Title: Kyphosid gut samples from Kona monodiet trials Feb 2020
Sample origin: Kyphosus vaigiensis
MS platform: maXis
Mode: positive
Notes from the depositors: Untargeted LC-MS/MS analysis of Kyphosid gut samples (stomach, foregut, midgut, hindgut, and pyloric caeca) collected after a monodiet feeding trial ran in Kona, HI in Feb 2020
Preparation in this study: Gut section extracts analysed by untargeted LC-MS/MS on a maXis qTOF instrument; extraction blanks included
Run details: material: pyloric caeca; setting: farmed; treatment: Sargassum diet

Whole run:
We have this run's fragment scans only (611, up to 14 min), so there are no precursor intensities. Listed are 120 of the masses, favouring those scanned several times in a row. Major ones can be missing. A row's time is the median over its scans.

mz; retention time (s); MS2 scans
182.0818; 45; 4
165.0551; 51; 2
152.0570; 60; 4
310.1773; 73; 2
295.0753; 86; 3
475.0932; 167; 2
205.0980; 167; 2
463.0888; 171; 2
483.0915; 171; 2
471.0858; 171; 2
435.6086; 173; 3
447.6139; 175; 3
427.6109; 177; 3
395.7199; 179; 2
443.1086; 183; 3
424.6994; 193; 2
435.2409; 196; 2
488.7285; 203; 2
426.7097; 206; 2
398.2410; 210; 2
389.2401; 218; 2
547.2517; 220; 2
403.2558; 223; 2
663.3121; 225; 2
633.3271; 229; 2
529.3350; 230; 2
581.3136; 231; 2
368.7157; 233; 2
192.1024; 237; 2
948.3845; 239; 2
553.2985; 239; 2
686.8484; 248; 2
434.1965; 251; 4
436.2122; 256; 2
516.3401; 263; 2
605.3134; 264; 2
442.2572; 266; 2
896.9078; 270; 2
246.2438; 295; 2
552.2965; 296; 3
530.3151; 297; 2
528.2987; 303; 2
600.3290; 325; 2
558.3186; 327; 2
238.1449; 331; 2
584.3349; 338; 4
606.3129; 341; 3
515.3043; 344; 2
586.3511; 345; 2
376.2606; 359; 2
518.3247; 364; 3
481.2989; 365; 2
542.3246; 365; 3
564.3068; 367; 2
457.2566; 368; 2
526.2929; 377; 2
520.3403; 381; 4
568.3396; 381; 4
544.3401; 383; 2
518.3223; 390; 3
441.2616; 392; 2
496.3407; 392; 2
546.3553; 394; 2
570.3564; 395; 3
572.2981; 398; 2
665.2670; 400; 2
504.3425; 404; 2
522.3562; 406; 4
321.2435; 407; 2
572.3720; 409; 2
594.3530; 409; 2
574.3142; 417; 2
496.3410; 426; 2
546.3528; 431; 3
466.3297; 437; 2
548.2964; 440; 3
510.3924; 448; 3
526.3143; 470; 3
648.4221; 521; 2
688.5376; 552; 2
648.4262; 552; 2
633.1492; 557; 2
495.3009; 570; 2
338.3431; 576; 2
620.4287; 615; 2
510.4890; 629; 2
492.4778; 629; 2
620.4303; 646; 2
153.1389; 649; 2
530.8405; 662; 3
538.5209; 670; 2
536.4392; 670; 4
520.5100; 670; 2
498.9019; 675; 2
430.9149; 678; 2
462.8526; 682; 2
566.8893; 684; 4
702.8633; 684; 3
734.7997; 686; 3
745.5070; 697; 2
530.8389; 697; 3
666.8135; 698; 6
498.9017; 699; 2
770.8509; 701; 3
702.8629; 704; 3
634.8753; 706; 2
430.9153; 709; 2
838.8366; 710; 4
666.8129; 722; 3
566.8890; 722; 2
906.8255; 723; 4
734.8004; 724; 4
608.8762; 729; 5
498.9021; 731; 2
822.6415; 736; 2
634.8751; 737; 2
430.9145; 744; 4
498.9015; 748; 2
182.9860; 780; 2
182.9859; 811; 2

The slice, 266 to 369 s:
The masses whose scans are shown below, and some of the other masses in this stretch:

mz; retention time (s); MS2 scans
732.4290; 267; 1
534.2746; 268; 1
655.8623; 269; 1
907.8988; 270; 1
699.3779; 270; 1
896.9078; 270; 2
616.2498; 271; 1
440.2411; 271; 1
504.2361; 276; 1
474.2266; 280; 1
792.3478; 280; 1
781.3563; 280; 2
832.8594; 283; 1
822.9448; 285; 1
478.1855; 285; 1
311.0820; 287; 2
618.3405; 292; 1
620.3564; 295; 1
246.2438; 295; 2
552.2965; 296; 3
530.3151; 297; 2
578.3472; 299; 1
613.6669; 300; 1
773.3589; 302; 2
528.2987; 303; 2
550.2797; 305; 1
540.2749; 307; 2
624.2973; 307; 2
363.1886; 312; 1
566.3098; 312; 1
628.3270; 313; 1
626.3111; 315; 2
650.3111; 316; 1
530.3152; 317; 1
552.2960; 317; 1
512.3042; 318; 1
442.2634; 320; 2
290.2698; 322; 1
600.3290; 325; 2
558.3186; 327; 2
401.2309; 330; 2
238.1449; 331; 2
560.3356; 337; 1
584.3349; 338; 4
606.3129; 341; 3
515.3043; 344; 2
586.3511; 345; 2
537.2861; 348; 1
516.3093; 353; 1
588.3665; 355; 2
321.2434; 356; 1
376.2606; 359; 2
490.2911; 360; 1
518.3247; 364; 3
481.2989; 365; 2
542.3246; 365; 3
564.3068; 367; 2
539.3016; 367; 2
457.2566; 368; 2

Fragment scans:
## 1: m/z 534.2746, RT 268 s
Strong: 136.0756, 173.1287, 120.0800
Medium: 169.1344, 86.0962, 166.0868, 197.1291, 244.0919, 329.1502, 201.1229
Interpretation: Small ions: 166.0868 C9H12NO2+, 136.0756 C8H10NO+, 120.0800 C8H10N+, 86.0962 C5H12N+.

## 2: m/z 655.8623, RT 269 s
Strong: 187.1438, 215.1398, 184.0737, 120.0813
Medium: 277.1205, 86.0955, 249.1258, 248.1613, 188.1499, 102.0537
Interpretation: Small ions: 120.0813 C8H10N+.

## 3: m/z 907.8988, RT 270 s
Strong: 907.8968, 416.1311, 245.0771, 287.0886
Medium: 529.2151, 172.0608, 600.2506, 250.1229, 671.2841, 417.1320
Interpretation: Unknown.

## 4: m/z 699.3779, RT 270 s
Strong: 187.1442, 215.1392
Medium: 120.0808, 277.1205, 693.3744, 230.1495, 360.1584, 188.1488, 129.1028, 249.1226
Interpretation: Small ions: 129.1028 C6H13N2O+, 120.0808 C8H10N+.

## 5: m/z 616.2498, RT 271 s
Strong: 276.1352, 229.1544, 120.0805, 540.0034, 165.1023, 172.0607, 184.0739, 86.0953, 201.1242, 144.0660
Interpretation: Small ions: 165.1023 C9H13N2O+, 144.0660 C6H10NO3+, 120.0805 C8H10N+.

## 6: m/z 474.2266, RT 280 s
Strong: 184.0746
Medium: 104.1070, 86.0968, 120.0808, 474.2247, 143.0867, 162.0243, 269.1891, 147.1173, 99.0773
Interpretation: Small ions: 147.1173 C11H15+, 120.0808 C8H10N+, 104.1070 C5H14NO+, 86.0968 C5H12N+.

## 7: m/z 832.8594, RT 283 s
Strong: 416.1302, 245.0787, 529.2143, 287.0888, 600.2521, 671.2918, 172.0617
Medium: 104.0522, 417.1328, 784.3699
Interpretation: Unassigned.

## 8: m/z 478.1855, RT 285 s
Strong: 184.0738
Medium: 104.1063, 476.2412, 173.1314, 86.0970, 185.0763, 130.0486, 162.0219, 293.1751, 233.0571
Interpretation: Small ions: 104.1063 C5H14NO+, 86.0970 C5H12N+.

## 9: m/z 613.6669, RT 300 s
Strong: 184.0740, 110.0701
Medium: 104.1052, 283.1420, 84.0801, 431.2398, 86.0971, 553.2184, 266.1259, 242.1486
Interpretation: Small ions: 86.0971 C5H12N+, 84.0801 C5H10N+.

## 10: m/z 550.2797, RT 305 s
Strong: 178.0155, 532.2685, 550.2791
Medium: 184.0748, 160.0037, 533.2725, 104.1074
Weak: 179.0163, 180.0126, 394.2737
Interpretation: Ion C27H45NNaO7S+, likely [M+Na]+ of C27H45NO7S; structure open.

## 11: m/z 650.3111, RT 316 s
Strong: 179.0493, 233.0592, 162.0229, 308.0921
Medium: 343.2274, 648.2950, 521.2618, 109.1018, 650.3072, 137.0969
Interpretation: Ion formula probably C32H48N3O9S+. Likely class: Carboxylic acids and derivatives.
Chance of each structure for C32H47N3O9S [M+H]+:
0.23 CCC=CCC=CCC(O)C(C=CC=CC=CCC=CCCC(=O)O)SCC(NC(=O)CCC(N)C(=O)O)C(=O)NCC(=O)O
0.07 CCC=CCC(O)C(C=CC=CC=CCC=CCC=CCCC(=O)O)SCC(NC(=O)CCC(N)C(=O)O)C(=O)NCC(=O)O
0.05 CCCCCC=Cc1ccc(CC=CC(SCC(NC(=O)CCC(N)C(=O)O)C(=O)NCC(=O)O)C(O)CCCC(=O)O)cc1
0.65 other
Fragment ions:
109.1018 = C8H13+
137.0969 = C9H13O+
343.2274 = C22H31O3+
650.3072 = precursor

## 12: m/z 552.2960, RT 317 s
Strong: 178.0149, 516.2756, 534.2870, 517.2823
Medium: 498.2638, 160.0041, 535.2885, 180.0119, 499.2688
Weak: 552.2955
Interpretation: Level 3: related to the [M+Na]+ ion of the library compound, CC(CCC(=O)NC(CCS(=O)(=O)O)C(=O)O)C1CCC2C3C(O)CC4CC(O)CCC4(C)C3CCC12C, with -CO (-27.9949 Da). (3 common, 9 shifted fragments) Formula C27H47NO7S, [M+Na]+. The scaffold is a hypothesis.
Fragment ions:
160.0041 = C3H7NNaO3S+
178.0149 = C3H9NNaO4S+
534.2870 = C27H45NNaO6S+ loss of H2O

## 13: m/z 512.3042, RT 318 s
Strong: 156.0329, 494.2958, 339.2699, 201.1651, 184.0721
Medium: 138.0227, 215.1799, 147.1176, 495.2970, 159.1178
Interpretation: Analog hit: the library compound | CC(CCC(=O)NC(CCS(=O)(=O)O)C(=O)O)C1CCC2C3C(O)CC4CC(O)CCC4(C)C3CCC12C | [M+H-H2O]+ | delta -27.9949 | -CO. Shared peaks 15, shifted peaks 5. Ion formula C27H46NO6S+. The scaffold is a hypothesis.
Fragment ions:
138.0227 = C3H8NO3S+
147.1176 = C11H15+
156.0329 = C3H10NO4S+
215.1799 = C16H23+
339.2699 = C21H39OS+
494.2958 = C27H44NO5S+ loss of H2O

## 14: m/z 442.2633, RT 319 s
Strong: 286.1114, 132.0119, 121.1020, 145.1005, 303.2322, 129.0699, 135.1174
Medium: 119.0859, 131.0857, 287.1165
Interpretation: Ion formula probably C23H40NO5S+.
Fragment ions:
119.0859 = C9H11+
121.1020 = C9H13+
129.0699 = C10H9+
131.0857 = C10H11+
132.0119 = C4H6NO2S+
135.1174 = C10H15+
145.1005 = C11H13+
286.1114 = C13H20NO4S+
303.2322 = C20H31O2+

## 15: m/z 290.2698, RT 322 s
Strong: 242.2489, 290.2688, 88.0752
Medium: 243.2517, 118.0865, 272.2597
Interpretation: Ion formula probably C16H36NO3+.
Chance of each structure for C16H36NO3 [M]+:
0.43 dodecyl-hydroxy-bis(2-hydroxyethyl)azanium, CCCCCCCCCCCC[N+](O)(CCO)CCO
0.57 other
Fragment ions:
88.0752 = C4H10NO+
118.0865 = C5H12NO2+
242.2489 = C15H32NO+ loss of CH4O2
290.2688 = precursor

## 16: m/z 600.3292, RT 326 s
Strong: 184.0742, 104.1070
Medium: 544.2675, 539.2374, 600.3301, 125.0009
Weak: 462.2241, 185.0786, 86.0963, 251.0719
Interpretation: Likely the lipid PC 22:5;O (C30H50NO9P, [M+H]+).
Fragment ions:
86.0963 = C5H12N+
104.1070 = C5H14NO+
184.0742 = C5H15NO4P+
462.2241 = C21H37NO8P+
544.2675 = C26H43NO9P+ loss of C4H8
600.3301 = precursor

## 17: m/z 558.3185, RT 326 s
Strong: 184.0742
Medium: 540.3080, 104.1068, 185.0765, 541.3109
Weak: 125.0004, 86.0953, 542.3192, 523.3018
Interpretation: Ion formula C28H49NO8P+; adduct and structure open. A better scan would help confirm this.

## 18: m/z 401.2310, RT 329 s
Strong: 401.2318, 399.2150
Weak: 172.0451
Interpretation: Ion formula C22H34NaO5+; adduct and structure open. A better scan would help confirm this.

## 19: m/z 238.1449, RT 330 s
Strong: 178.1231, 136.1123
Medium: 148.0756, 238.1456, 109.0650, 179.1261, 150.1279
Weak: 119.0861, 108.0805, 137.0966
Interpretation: Ion C13H20NO3+, likely [M+H]+ of C13H19NO3; structure open.
Fragment ions:
108.0805 = C7H10N+
109.0650 = C7H9O+
119.0861 = C9H11+
136.1123 = C9H14N+
137.0966 = C9H13O+
148.0756 = C9H10NO+ loss of C4H10O2
150.1279 = C10H16N+ loss of C3H4O3
178.1231 = C11H16NO+ loss of C2H4O2
238.1456 = precursor

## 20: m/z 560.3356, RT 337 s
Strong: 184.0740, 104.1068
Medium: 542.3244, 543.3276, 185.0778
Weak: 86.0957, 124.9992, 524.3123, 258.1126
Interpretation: Ion C28H51NO8P+, likely [M+H]+ of C28H50NO8P; structure open. Likely class: Glycerophospholipids.
Fragment ions:
86.0957 = C5H12N+
104.1068 = C5H14NO+
124.9992 = C2H6O4P+
184.0740 = C5H15NO4P+
542.3244 = C28H49NO7P+ loss of H2O

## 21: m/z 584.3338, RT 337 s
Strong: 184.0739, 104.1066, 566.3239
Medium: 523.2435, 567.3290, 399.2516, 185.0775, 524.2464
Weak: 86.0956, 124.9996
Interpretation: Ion C30H51NO8P+, likely [M+H]+ of C30H50NO8P; structure open. Likely class: Glycerophospholipids.
Fragment ions:
104.1066 = C5H14NO+
184.0739 = C5H15NO4P+
566.3239 = C30H49NO7P+ loss of H2O

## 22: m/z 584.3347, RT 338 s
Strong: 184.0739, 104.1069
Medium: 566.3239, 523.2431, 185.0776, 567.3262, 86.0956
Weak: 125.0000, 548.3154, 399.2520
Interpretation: Ion C30H51NO8P+, likely [M+H]+ of C30H50NO8P; structure open. Likely class: Glycerophospholipids.
Fragment ions:
86.0956 = C5H12N+
104.1069 = C5H14NO+
125.0000 = C2H6O4P+
184.0739 = C5H15NO4P+
566.3239 = C30H49NO7P+ loss of H2O

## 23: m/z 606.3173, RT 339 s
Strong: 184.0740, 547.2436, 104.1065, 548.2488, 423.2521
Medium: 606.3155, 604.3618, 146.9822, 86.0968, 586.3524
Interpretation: Ion formula C30H50NNaO8P+; adduct and structure open. Likely class: Glycerophospholipids. This ion alone may not settle the call.
Fragment ions:
86.0968 = C5H12N+
104.1065 = C5H14NO+
146.9822 = C2H5NaO4P+
547.2436 = C27H41NaO8P+ loss of C3H9N
606.3155 = precursor

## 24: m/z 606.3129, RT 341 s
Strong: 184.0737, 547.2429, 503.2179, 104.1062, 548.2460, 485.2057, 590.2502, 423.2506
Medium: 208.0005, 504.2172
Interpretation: Small ions: 104.1062 C5H14NO+.

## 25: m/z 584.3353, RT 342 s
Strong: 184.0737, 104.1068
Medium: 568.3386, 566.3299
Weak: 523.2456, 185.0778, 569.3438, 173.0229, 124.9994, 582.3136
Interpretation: Ion C30H51NO8P+, likely [M+H]+ of C30H50NO8P; structure open. Likely class: Glycerophospholipids.
Fragment ions:
104.1068 = C5H14NO+
184.0737 = C5H15NO4P+

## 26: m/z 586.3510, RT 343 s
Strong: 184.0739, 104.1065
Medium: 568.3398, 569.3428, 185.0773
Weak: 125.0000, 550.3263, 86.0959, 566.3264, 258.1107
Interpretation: Ion C30H53NO8P+, likely [M+H]+ of C30H52NO8P; structure open. Likely class: Glycerophospholipids.
Fragment ions:
104.1065 = C5H14NO+
125.0000 = C2H6O4P+
184.0739 = C5H15NO4P+
568.3398 = C30H51NO7P+ loss of H2O

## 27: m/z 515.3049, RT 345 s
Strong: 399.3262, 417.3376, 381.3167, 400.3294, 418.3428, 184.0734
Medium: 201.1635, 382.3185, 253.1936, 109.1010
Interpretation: Ion C27H47O7S+, likely [M+H]+ of C27H46O7S; structure open. Likely class: Steroids and steroid derivatives.
Fragment ions:
109.1010 = C8H13+
201.1635 = C15H21+
253.1936 = C19H25+
381.3167 = C24H45OS+
417.3376 = C27H45O3+ loss of H2O4S

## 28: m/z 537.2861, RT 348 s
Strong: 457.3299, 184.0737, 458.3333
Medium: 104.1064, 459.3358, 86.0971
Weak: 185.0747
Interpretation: Elutes with scan 27, and together they fit one molecule, C27H46O7S, as [M+H]+ there and [M+Na]+ here. Without that clue: Losses from the precursor: SO3 to 457.3299. Small ions: 104.1064 C5H14NO+, 86.0971 C5H12N+.

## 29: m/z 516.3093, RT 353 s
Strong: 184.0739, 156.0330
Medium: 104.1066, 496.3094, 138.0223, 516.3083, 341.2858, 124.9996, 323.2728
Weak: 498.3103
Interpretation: [M+H]+ of LPC 18:4, C26H46NO7P (rule-based lipid annotation).
Fragment ions:
104.1066 = C5H14NO+
124.9996 = C2H6O4P+
184.0739 = C5H15NO4P+
323.2728 = C24H35+
516.3083 = precursor

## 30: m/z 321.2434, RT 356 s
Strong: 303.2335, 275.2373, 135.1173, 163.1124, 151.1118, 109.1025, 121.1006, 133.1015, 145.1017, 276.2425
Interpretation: Ion formula C20H33O3+; adduct and structure open.
Fragment ions:
121.1006 = C9H13+
133.1015 = C10H13+
135.1173 = C10H15+
145.1017 = C11H13+
151.1118 = C10H15O+
163.1124 = C11H15O+
275.2373 = C19H31O+ loss of CH2O2

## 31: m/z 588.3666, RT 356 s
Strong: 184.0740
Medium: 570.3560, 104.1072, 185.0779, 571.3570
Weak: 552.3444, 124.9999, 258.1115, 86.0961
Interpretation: Lipid PC 22:3 (C30H54NO8P, [M+H]+); chains and positions are not fixed.
Fragment ions:
104.1072 = C5H14NO+
184.0740 = C5H15NO4P+
570.3560 = C30H53NO7P+ loss of H2O

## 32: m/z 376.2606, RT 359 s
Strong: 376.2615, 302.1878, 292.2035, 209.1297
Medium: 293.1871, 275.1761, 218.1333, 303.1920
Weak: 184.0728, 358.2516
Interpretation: [M+H]+ of C21H33N3O3, probably CC(C)(C)C(=O)Nc1cc(NC(=O)C(C)(C)C)cc(NC(=O)C(C)(C)C)c1. A better scan would help confirm this.
Chance of each structure for C21H33N3O3 [M+H]+:
0.72 CC(C)(C)C(=O)Nc1cc(NC(=O)C(C)(C)C)cc(NC(=O)C(C)(C)C)c1
0.28 other
Fragment ions:
275.1761 = C16H23N2O2+
292.2035 = C18H28O3+•
293.1871 = C16H25N2O3+ loss of C5H9N
302.1878 = C19H26O3+•
376.2615 = precursor

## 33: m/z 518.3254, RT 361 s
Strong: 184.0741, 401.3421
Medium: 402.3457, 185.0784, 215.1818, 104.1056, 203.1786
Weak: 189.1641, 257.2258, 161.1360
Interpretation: Fragments are those of a lysophosphatidylcholine. Mass fits LPC 18:3, C26H48NO7P, as [M+H]+. Double-bond position and branching are not determined.
Fragment ions:
184.0741 = C5H15NO4P+
189.1641 = C14H21+
203.1786 = C15H23+
257.2258 = C19H29+

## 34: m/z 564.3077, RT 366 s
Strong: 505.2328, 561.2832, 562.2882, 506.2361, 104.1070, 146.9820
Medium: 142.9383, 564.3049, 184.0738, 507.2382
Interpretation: Likely the lipid LPC 20:5 (C28H48NO7P, [M+Na]+).

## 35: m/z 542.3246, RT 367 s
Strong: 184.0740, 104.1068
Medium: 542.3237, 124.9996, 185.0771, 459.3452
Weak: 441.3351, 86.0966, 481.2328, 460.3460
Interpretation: Comes out with scan 34, and the two masses fit one molecule, C28H48NO7P, as [M+Na]+ there and [M+H]+ here. LPC 20:5, C28H48NO7P, [M+H]+; lysophosphatidylcholine by its class-specific fragments.
Fragment ions:
104.1068 = C5H14NO+
124.9996 = C2H6O4P+
184.0740 = C5H15NO4P+
542.3237 = precursor

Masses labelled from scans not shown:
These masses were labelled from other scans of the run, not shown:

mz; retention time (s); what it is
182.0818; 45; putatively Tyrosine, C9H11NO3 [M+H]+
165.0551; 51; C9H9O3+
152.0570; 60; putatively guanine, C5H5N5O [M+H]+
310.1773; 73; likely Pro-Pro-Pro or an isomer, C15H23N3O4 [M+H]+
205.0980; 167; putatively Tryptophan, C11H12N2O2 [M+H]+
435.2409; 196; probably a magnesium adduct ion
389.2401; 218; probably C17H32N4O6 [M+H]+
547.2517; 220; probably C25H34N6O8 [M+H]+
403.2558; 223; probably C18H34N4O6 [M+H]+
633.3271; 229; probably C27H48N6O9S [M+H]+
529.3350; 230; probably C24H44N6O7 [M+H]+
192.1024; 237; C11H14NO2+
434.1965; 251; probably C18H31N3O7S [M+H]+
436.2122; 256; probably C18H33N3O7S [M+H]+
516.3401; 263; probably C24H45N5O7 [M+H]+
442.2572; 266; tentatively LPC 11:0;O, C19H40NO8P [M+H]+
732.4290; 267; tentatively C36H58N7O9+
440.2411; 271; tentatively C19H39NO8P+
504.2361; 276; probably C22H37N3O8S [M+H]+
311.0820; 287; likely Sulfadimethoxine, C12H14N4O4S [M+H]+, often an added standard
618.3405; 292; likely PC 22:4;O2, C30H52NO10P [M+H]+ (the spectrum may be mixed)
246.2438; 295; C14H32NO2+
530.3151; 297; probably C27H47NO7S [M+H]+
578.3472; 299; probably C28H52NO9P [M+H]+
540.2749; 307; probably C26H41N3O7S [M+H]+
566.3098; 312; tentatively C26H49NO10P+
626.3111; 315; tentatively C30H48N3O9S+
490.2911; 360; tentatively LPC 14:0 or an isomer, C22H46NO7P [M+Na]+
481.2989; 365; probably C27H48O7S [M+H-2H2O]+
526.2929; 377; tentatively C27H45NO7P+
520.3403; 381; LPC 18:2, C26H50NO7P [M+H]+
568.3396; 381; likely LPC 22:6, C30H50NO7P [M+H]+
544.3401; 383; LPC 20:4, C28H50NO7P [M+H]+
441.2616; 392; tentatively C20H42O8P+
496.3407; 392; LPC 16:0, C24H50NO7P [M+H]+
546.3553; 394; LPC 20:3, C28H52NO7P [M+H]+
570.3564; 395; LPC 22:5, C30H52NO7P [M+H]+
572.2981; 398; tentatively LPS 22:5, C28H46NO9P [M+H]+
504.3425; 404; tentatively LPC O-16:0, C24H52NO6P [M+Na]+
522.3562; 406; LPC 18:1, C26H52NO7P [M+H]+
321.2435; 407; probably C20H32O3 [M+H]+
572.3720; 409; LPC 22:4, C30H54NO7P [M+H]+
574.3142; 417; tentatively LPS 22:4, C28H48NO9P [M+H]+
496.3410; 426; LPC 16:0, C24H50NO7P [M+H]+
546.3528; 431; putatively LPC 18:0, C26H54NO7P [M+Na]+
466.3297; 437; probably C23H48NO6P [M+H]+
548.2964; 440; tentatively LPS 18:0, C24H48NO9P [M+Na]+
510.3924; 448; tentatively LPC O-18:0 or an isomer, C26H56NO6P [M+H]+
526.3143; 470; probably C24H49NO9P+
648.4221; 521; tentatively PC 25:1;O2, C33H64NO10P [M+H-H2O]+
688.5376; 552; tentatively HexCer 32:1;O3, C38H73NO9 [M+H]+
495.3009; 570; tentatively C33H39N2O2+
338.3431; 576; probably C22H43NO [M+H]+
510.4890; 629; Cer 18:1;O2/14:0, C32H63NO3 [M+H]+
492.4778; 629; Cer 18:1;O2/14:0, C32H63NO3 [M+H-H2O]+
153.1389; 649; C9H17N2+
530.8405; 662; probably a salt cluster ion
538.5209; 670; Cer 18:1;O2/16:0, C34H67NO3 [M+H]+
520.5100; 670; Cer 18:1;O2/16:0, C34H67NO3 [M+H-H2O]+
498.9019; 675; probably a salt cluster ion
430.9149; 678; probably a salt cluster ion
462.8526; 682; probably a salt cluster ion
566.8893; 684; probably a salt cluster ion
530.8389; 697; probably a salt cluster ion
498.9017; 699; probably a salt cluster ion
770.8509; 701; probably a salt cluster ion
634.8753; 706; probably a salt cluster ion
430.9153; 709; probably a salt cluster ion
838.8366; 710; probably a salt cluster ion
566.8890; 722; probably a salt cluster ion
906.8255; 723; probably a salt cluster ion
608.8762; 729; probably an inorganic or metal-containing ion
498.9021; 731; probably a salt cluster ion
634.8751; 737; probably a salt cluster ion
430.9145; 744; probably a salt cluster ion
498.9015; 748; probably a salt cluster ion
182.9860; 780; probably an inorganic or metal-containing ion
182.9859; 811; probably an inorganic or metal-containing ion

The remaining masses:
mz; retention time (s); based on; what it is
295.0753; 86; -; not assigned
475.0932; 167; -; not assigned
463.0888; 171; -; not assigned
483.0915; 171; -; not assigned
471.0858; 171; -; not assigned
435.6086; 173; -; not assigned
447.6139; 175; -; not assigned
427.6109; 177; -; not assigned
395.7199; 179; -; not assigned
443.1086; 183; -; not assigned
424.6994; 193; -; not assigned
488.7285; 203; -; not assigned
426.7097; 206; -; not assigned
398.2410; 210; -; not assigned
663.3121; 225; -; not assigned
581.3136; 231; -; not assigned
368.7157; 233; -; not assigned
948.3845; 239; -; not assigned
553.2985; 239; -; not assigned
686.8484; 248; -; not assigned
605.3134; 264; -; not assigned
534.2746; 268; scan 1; not assigned
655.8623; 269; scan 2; not assigned
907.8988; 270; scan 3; not assigned
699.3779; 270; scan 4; not assigned
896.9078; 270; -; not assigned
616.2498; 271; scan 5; not assigned
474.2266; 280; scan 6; not assigned
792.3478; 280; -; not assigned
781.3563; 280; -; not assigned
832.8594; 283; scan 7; not assigned
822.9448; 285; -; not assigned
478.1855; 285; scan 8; not assigned
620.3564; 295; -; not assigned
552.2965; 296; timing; probably [M+Na]+ of the molecule that gives 530.3151 (C27H47NO7S)
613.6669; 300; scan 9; not assigned
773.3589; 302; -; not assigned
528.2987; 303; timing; probably [M+H]+ of the molecule that gives 550.2797 (C27H45NO7S)
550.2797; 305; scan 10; probably C27H45NO7S [M+Na]+
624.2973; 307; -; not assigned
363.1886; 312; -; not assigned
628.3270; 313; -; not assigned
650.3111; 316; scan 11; tentatively C32H48N3O9S+
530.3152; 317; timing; probably [M+H]+ of the molecule that gives 552.2960 (C27H47NO7S)
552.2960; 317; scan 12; probably C27H47NO7S [M+Na]+
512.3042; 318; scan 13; C27H46NO6S+
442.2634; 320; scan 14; tentatively C23H40NO5S+
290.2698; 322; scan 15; tentatively C16H36NO3+
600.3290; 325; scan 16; likely PC 22:5;O, C30H50NO9P [M+H]+
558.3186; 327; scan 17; probably C28H49NO8P+
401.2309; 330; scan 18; probably C22H34NaO5+
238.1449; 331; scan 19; probably C13H19NO3 [M+H]+
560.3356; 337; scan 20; probably C28H50NO8P [M+H]+
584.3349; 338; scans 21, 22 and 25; probably C30H50NO8P [M+H]+
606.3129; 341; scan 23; probably C30H50NNaO8P+
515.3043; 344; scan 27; probably C27H46O7S [M+H]+
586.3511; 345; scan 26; probably C30H52NO8P [M+H]+
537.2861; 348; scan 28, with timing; probably [M+Na]+ of the molecule that gives 515.3043 (C27H46O7S)
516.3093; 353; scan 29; LPC 18:4, C26H46NO7P [M+H]+
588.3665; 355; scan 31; PC 22:3, C30H54NO8P [M+H]+
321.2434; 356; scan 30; C20H33O3+
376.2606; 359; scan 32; likely CC(C)(C)C(=O)Nc1cc(NC(=O)C(C)(C)C)cc(NC(=O)C(C)(C)C)c1, C21H33N3O3 [M+H]+, usually a lab contaminant
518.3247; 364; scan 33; LPC 18:3, C26H48NO7P [M+H]+
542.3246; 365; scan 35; LPC 20:5, C28H48NO7P [M+H]+
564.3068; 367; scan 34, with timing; probably [M+Na]+ of the molecule that gives 542.3246 (LPC 20:5)
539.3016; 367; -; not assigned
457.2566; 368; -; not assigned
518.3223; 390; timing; probably [M+Na]+ of the molecule that gives 496.3407 (LPC 16:0)
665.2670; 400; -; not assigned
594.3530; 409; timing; probably [M+Na]+ of the molecule that gives 572.3720 (LPC 22:4)
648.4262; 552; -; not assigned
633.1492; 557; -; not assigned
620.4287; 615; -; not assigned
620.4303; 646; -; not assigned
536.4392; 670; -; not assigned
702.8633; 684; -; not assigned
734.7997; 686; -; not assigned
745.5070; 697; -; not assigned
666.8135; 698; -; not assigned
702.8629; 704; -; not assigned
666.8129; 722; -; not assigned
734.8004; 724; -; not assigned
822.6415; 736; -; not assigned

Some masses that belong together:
- At 297 s, 2 masses probably come from one molecule, C27H47NO7S: 530.3151 [M+H]+ and 552.2965 [M+Na]+.
- At 305 s, 2 masses probably come from one molecule, C27H45NO7S: 550.2797 [M+Na]+ and 528.2987 [M+H]+.
- At 317 s, 2 masses probably come from one molecule, C27H47NO7S: 552.2960 [M+Na]+ and 530.3152 [M+H]+.
- At 344 s, 2 masses probably come from one molecule, C27H46O7S: 515.3043 [M+H]+ and 537.2861 [M+Na]+.
- At 365 s, 2 masses probably come from one molecule, LPC 20:5 (C28H48NO7P): 542.3246 [M+H]+ and 564.3068 [M+Na]+.
- At 392 s, 2 masses probably come from one molecule, LPC 16:0 (C24H50NO7P): 496.3407 [M+H]+ and 518.3223 [M+Na]+.
- At 409 s, 2 masses probably come from one molecule, LPC 22:4 (C30H54NO7P): 572.3720 [M+H]+ and 594.3530 [M+Na]+.